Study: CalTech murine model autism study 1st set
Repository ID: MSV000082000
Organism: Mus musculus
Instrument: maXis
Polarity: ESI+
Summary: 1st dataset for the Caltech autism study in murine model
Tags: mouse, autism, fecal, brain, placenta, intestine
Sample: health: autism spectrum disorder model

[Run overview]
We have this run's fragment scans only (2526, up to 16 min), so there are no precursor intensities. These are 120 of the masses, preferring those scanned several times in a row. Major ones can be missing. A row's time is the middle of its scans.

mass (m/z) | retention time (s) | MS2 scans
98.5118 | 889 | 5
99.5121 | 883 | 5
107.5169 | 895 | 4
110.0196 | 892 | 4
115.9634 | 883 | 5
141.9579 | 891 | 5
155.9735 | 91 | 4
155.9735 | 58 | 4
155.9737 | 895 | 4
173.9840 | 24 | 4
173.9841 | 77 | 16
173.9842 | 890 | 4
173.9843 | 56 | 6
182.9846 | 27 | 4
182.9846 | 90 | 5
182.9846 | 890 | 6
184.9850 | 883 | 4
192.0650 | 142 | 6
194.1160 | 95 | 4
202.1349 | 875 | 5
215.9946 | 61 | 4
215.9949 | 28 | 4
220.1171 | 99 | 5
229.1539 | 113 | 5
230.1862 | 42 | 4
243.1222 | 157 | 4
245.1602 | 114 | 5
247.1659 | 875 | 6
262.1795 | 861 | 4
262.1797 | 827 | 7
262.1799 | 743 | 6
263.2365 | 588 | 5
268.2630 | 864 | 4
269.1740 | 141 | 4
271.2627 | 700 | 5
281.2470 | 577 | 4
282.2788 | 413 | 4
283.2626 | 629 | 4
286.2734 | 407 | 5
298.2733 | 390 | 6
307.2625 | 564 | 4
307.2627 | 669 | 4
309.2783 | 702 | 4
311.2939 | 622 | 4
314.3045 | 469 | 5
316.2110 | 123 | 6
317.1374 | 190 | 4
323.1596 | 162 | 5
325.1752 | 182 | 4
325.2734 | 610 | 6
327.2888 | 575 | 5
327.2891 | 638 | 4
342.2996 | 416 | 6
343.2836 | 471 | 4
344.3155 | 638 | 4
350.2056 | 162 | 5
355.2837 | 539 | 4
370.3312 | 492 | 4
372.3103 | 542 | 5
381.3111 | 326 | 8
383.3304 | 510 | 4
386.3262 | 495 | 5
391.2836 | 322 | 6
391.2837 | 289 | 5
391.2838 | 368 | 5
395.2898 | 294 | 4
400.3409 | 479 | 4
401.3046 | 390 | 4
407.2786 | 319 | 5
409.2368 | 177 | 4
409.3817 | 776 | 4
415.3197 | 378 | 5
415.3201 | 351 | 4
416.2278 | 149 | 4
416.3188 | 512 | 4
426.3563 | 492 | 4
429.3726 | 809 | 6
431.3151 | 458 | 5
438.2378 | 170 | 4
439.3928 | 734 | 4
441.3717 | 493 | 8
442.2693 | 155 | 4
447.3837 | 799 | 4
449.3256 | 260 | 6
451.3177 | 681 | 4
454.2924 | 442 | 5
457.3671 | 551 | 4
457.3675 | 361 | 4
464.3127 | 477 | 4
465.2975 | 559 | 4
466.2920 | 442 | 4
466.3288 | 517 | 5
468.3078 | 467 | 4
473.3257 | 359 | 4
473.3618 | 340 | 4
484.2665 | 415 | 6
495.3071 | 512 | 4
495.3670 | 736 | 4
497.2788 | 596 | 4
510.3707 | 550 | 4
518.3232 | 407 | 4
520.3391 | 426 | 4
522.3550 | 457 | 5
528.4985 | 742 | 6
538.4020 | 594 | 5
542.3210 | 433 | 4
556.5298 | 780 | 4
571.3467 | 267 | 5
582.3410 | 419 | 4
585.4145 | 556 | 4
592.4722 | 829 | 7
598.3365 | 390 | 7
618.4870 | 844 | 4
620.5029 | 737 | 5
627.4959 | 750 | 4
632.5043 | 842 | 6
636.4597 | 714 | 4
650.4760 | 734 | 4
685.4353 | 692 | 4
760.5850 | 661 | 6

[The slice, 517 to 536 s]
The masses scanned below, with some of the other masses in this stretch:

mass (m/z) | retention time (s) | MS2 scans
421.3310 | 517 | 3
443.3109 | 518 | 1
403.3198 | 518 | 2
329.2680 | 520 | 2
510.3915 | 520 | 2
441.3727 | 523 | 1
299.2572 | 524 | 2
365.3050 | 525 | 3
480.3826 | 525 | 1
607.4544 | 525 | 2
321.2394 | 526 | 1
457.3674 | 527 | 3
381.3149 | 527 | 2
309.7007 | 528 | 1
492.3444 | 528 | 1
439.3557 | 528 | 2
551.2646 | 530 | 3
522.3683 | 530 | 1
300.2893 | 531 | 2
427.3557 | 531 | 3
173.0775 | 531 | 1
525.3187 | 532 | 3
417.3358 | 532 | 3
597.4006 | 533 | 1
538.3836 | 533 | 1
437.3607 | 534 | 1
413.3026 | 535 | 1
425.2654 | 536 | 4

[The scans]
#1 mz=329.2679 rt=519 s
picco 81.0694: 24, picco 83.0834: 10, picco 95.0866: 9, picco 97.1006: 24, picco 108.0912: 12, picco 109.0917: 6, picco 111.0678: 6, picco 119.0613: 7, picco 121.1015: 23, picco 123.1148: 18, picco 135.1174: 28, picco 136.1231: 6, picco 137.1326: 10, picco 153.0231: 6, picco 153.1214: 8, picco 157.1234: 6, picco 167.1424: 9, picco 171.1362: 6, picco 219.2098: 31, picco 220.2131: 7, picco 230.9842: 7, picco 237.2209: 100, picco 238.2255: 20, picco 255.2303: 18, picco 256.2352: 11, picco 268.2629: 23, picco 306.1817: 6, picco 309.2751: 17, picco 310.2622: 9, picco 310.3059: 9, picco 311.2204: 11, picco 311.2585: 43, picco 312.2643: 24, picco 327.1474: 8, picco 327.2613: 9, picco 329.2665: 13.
Likely the lipid MG 16:1 (C19H36O4, [M+H]+). Confidence 0.73.
Peaks:
329.2665 = precursor
311.2585 = C19H35O3+ loss of H2O
255.2303 = C16H31O2+ loss of C3H6O2
237.2209 = C16H29O+ loss of C3H8O3
219.2098 = C16H27+
167.1424 = C11H19O+ loss of C8H18O3
137.1326 = C10H17+ loss of C9H20O4
135.1174 = C10H15+
121.1015 = C9H13+
97.1006 = C7H13+
81.0694 = C6H9+

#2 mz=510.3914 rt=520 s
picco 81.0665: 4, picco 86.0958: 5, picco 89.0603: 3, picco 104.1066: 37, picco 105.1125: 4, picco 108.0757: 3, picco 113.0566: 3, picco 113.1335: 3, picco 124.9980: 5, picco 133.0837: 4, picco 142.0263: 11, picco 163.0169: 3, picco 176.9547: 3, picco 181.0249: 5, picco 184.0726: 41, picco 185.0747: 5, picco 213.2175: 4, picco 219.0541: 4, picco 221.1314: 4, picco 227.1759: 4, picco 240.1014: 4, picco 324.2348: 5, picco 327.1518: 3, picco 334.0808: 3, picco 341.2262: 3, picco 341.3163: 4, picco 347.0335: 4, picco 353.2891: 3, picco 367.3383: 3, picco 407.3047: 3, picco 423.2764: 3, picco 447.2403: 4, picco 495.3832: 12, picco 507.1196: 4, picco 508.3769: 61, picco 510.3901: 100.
Ion formula C26H57NO6P+; adduct and structure open. Confidence 1.00. Class: Glycerophospholipids.
Peaks:
510.3901 = precursor
184.0726 = C5H15NO4P+
181.0249 = C5H10O5P+
142.0263 = C2H9NO4P+
104.1066 = C5H14NO+
86.0958 = C5H12N+

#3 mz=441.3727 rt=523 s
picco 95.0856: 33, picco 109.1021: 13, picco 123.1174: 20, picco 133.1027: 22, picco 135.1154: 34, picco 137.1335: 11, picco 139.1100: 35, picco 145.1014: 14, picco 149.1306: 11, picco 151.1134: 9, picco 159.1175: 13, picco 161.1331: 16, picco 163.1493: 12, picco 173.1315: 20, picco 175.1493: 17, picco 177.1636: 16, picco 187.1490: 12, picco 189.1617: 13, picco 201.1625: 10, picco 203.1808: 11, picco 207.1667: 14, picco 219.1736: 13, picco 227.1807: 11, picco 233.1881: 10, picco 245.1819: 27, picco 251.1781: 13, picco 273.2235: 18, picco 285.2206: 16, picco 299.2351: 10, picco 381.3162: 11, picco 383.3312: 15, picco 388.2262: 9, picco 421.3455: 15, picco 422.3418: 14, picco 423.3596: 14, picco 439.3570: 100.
Ion formula C30H49O2+; adduct and structure open.

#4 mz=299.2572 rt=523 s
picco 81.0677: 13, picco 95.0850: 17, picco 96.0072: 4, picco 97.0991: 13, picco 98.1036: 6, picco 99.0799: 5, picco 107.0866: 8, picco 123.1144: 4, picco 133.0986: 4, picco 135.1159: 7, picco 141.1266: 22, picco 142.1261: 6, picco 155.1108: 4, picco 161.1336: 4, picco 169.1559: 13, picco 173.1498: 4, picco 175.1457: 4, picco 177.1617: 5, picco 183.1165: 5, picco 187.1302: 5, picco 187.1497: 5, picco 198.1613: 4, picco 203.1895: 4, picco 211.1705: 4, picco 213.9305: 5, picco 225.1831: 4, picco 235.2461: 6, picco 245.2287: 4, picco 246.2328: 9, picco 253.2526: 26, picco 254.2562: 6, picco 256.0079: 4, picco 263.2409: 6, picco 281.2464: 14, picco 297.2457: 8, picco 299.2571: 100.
Ion formula C18H35O3+; adduct and structure open.

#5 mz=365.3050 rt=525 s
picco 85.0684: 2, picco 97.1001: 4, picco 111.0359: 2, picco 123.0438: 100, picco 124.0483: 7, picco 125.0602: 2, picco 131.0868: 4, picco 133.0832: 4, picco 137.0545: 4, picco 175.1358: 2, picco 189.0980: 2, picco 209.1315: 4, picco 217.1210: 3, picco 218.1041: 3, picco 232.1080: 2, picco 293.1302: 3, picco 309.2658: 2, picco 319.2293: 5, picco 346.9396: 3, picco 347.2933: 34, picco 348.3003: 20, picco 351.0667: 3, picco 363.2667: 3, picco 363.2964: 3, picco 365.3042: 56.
C23H41O3+; most likely C23H40O3 as [M+H]+. No structure assigned. Confidence 0.94.
Peaks:
365.3042 = precursor
348.3003 = C23H40O2+•
347.2933 = C23H39O2+ loss of H2O
123.0438 = C7H7O2+
97.1001 = C7H13+
Ranked candidates for C23H40O3 [M+H]+:
5-[(2R)-2-hydroxyheptadecyl]benzene-1,3-diol, CCCCCCCCCCCCCCCC(O)Cc1cc(O)cc(O)c1: 0.04
Hansfordiol A, CC(O)CCCCCCCCCCCCCCCc1cc(O)cc(O)c1: 0.03
Hansfordiol C, CCC(O)CCCCCCCCCCCCCCc1cc(O)cc(O)c1: 0.03
none of these: 0.90

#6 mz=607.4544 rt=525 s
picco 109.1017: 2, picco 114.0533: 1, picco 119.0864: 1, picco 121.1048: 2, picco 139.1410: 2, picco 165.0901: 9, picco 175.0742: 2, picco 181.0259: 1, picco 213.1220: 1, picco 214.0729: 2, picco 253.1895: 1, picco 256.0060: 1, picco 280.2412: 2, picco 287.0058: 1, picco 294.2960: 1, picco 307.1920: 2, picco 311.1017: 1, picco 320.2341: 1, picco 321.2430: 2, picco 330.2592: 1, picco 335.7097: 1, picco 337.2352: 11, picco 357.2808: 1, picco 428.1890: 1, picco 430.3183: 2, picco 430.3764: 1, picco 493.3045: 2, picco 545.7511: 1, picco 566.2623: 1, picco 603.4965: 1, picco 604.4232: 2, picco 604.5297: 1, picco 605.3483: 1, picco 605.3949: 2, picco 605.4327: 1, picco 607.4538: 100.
Ion formula probably C36H63O7+. This scan alone may not settle the call.

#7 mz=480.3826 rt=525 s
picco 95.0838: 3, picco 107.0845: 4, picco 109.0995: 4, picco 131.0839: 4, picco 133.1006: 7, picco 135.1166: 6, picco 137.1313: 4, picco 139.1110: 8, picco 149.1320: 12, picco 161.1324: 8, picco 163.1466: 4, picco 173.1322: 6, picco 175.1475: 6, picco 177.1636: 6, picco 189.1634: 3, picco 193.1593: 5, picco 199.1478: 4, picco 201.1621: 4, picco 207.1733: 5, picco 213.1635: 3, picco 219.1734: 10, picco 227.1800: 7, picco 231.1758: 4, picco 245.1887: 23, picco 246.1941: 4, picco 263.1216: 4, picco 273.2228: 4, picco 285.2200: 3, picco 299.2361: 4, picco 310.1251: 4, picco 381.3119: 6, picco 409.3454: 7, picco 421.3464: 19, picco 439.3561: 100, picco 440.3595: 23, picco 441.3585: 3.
Ion formula C32H50NO2+; adduct and structure open. Another ion of the same compound would help confirm this. Confidence 0.93.
Peaks:
439.3561 = C30H47O2+ loss of C2H3N
421.3464 = C30H45O+ loss of C2H5NO
409.3454 = C29H45O+ loss of C3H5NO
299.2361 = C21H31O+ loss of C11H19NO
245.1887 = C17H25O+
227.1800 = C17H23+
219.1734 = C15H23O+
207.1733 = C14H23O+
193.1593 = C13H21O+
177.1636 = C13H21+
175.1475 = C13H19+
173.1322 = C13H17+
161.1324 = C12H17+
149.1320 = C11H17+
139.1110 = C9H15O+
135.1166 = C10H15+
133.1006 = C10H13+
107.0845 = C8H11+

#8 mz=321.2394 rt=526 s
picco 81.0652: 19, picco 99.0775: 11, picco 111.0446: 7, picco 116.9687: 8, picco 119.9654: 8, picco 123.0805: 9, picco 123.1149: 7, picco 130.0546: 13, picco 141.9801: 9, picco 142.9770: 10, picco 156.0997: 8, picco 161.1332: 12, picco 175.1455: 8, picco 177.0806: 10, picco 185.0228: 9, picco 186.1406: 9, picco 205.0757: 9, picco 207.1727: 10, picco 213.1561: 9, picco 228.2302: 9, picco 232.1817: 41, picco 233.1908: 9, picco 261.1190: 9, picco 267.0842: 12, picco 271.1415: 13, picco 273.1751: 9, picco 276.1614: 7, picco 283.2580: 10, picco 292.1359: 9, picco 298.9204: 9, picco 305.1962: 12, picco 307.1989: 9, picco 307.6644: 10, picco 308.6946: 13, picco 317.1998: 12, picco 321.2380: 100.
Ion formula C18H34NaO3+; adduct and structure open. Another ion of the same compound would help confirm this.

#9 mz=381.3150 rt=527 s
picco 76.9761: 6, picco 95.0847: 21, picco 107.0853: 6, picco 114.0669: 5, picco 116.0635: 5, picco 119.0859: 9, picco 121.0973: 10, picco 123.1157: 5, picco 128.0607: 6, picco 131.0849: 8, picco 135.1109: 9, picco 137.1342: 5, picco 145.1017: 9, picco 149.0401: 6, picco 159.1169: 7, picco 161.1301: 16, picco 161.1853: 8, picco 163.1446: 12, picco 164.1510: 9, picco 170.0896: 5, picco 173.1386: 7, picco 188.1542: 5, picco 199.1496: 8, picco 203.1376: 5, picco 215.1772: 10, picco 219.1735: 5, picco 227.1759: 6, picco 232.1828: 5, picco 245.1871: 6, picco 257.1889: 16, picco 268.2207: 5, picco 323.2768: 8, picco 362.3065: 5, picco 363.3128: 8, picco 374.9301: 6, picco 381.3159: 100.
Ion formula probably C27H41O+.

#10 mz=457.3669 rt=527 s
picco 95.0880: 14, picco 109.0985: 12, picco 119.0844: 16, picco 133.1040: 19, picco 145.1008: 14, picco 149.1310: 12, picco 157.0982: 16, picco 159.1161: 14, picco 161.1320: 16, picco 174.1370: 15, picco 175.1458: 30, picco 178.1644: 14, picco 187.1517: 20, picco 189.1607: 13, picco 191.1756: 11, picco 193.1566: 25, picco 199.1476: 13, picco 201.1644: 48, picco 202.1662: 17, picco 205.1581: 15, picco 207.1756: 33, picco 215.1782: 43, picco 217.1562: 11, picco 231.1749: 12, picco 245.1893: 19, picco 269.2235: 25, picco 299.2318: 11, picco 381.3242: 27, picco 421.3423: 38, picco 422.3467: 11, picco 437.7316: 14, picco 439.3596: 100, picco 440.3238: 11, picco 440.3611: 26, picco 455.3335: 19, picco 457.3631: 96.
By mass alone: 161.1320 C12H17+, 159.1161 C12H15+, 145.1008 C11H13+, 119.0844 C9H11+.

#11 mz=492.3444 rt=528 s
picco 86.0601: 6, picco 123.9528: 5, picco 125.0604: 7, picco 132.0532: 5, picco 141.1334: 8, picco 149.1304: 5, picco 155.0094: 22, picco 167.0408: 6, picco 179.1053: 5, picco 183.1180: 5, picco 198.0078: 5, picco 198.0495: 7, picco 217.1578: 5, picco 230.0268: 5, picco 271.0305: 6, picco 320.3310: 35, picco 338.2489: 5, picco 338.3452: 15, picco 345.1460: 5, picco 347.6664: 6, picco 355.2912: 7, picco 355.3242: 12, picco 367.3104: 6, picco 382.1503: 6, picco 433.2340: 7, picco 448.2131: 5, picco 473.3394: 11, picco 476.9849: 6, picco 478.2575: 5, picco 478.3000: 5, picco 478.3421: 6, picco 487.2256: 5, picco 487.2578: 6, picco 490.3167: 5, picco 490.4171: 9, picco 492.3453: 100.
Ion formula probably C25H51NO6P+.

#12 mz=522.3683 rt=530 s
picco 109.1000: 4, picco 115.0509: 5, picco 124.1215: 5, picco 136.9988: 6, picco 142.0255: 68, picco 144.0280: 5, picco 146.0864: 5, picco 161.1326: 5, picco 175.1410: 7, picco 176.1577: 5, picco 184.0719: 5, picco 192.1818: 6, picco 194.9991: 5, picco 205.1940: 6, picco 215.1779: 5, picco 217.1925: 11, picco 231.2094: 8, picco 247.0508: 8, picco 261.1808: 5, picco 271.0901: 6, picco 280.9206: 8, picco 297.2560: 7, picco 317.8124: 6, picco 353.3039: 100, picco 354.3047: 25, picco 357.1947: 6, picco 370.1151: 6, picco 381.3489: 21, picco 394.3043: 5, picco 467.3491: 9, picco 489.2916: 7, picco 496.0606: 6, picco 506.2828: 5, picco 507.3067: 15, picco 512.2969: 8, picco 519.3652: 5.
Mass differences fit C2H8NO4P to 381.3489. By mass alone: 161.1326 C12H17+.

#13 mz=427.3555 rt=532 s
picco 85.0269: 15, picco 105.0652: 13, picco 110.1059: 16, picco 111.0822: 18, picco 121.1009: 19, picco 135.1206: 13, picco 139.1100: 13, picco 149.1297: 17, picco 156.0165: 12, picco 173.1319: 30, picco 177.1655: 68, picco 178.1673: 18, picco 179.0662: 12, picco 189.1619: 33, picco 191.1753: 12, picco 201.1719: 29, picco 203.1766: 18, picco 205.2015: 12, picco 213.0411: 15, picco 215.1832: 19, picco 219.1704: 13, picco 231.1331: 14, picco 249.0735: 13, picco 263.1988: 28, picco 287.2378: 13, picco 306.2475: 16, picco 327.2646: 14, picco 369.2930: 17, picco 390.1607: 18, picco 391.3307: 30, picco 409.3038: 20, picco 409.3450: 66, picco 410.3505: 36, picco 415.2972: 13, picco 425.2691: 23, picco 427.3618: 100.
Mass differences fit H2O to 409.3450. By mass alone: 173.1319 C13H17+, 121.1009 C9H13+, 105.0652 C3H9N2O2+.

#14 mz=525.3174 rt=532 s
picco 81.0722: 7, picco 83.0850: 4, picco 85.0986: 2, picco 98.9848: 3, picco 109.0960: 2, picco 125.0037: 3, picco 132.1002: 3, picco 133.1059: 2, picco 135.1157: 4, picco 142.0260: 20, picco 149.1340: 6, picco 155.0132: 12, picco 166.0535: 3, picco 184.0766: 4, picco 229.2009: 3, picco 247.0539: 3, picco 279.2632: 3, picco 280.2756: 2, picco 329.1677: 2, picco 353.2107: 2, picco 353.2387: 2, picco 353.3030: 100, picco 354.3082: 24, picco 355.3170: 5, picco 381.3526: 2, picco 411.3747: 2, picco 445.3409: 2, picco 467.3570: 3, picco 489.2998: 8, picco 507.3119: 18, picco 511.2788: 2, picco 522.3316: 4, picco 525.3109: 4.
Ion formula probably C25H50O9P+. This scan alone may not settle the call. Confidence 0.73.
Peaks:
353.3030 = C22H41O3+ loss of C3H9O6P
142.0260 = C6H6O4+•
135.1157 = C10H15+

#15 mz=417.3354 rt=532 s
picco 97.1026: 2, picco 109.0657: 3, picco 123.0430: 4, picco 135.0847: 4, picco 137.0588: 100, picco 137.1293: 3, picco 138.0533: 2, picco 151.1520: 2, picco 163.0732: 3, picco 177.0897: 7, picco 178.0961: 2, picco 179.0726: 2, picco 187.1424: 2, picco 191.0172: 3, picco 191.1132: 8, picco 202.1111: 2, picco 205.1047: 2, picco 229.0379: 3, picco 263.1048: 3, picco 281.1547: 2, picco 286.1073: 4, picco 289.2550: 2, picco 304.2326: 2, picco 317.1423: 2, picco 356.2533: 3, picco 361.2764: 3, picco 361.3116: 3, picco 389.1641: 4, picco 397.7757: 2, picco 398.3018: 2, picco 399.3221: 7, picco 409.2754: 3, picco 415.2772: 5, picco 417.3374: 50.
C27H45O3+; most likely C27H44O3 as [M+H]+. No structure assigned. Confidence 0.82.
Peaks:
417.3374 = precursor
177.0897 = C11H13O2+
137.0588 = C8H9O2+
123.0430 = C7H7O2+

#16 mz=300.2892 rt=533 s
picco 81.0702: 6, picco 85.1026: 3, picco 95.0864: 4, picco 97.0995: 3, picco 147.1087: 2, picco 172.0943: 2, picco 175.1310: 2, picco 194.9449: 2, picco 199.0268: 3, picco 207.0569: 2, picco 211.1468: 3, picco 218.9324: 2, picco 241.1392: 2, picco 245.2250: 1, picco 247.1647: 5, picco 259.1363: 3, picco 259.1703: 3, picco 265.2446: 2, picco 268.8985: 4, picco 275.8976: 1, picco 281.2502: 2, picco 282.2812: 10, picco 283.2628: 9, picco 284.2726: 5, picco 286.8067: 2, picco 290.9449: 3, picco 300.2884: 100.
Ion formula C18H38NO2+; adduct and structure open.

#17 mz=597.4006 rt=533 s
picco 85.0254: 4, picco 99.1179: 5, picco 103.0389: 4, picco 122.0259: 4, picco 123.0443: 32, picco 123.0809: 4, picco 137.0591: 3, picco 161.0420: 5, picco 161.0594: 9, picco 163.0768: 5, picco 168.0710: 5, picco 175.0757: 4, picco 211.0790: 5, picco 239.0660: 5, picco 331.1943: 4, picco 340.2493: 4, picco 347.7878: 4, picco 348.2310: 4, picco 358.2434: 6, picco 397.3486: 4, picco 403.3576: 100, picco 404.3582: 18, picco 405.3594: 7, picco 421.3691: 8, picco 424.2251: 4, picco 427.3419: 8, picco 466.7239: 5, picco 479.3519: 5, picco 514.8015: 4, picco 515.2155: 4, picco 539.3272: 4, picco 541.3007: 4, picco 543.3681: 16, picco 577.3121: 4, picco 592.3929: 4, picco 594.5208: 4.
Mass differences fit 3 H2O to 543.3681. By mass alone: 123.0443 C7H7O2+.

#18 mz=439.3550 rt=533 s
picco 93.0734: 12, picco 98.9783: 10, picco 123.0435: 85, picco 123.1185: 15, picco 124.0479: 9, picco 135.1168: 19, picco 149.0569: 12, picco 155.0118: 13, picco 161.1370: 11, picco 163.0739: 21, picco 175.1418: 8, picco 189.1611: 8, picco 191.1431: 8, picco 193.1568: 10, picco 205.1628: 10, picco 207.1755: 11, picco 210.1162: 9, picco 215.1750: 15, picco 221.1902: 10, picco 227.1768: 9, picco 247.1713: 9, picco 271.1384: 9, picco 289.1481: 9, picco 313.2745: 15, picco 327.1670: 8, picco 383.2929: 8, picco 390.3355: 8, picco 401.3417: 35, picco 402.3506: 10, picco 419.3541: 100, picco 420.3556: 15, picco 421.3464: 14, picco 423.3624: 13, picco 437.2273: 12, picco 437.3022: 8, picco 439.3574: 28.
Ion formula probably C30H47O2+. This scan alone may not settle the call.

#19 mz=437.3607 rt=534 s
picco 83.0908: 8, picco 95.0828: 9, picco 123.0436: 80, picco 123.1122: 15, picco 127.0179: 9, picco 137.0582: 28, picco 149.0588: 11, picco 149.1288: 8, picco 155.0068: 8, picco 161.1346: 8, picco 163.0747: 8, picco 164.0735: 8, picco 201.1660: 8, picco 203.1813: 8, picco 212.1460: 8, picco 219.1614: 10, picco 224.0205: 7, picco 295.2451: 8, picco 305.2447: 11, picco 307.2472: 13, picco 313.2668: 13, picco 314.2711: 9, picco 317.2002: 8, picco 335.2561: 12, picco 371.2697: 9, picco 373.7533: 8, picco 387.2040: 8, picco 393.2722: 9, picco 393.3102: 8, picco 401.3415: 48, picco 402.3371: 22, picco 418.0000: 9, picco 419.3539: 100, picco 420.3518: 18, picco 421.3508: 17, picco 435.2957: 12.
Ion formula probably C27H49O4+.

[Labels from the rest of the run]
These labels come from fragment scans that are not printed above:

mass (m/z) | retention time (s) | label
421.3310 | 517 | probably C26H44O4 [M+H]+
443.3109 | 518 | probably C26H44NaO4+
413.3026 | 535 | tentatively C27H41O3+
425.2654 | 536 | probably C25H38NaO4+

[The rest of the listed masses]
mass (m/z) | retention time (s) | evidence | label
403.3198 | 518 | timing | probably [M+H-H2O]+ of the molecule that gives 421.3310 (C26H44O4)
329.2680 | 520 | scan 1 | likely MG 16:1, C19H36O4 [M+H]+
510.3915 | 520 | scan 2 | C26H57NO6P+
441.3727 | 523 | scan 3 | probably C30H49O2+
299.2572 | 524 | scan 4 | probably C18H35O3+
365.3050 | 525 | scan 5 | probably C23H40O3 [M+H]+
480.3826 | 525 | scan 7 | probably C32H50NO2+
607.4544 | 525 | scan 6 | tentatively C36H63O7+
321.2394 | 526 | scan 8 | probably C18H34NaO3+
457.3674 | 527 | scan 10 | unknown
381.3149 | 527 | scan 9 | tentatively C27H41O+
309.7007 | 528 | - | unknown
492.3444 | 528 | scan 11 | tentatively C25H51NO6P+
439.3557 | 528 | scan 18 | tentatively C30H47O2+
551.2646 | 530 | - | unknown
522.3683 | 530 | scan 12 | unknown
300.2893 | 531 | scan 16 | probably C18H38NO2+
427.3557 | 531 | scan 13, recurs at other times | unknown (perhaps background, or a peak's tail)
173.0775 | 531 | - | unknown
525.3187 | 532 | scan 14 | tentatively C25H50O9P+
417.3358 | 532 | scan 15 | probably C27H44O3 [M+H]+
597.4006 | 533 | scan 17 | unknown
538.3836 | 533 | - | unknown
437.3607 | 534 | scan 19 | tentatively C27H49O4+

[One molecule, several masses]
- At 517 s, 2 masses probably come from one molecule, C26H44O4: 421.3310 [M+H]+ and 403.3198 [M+H-H2O]+.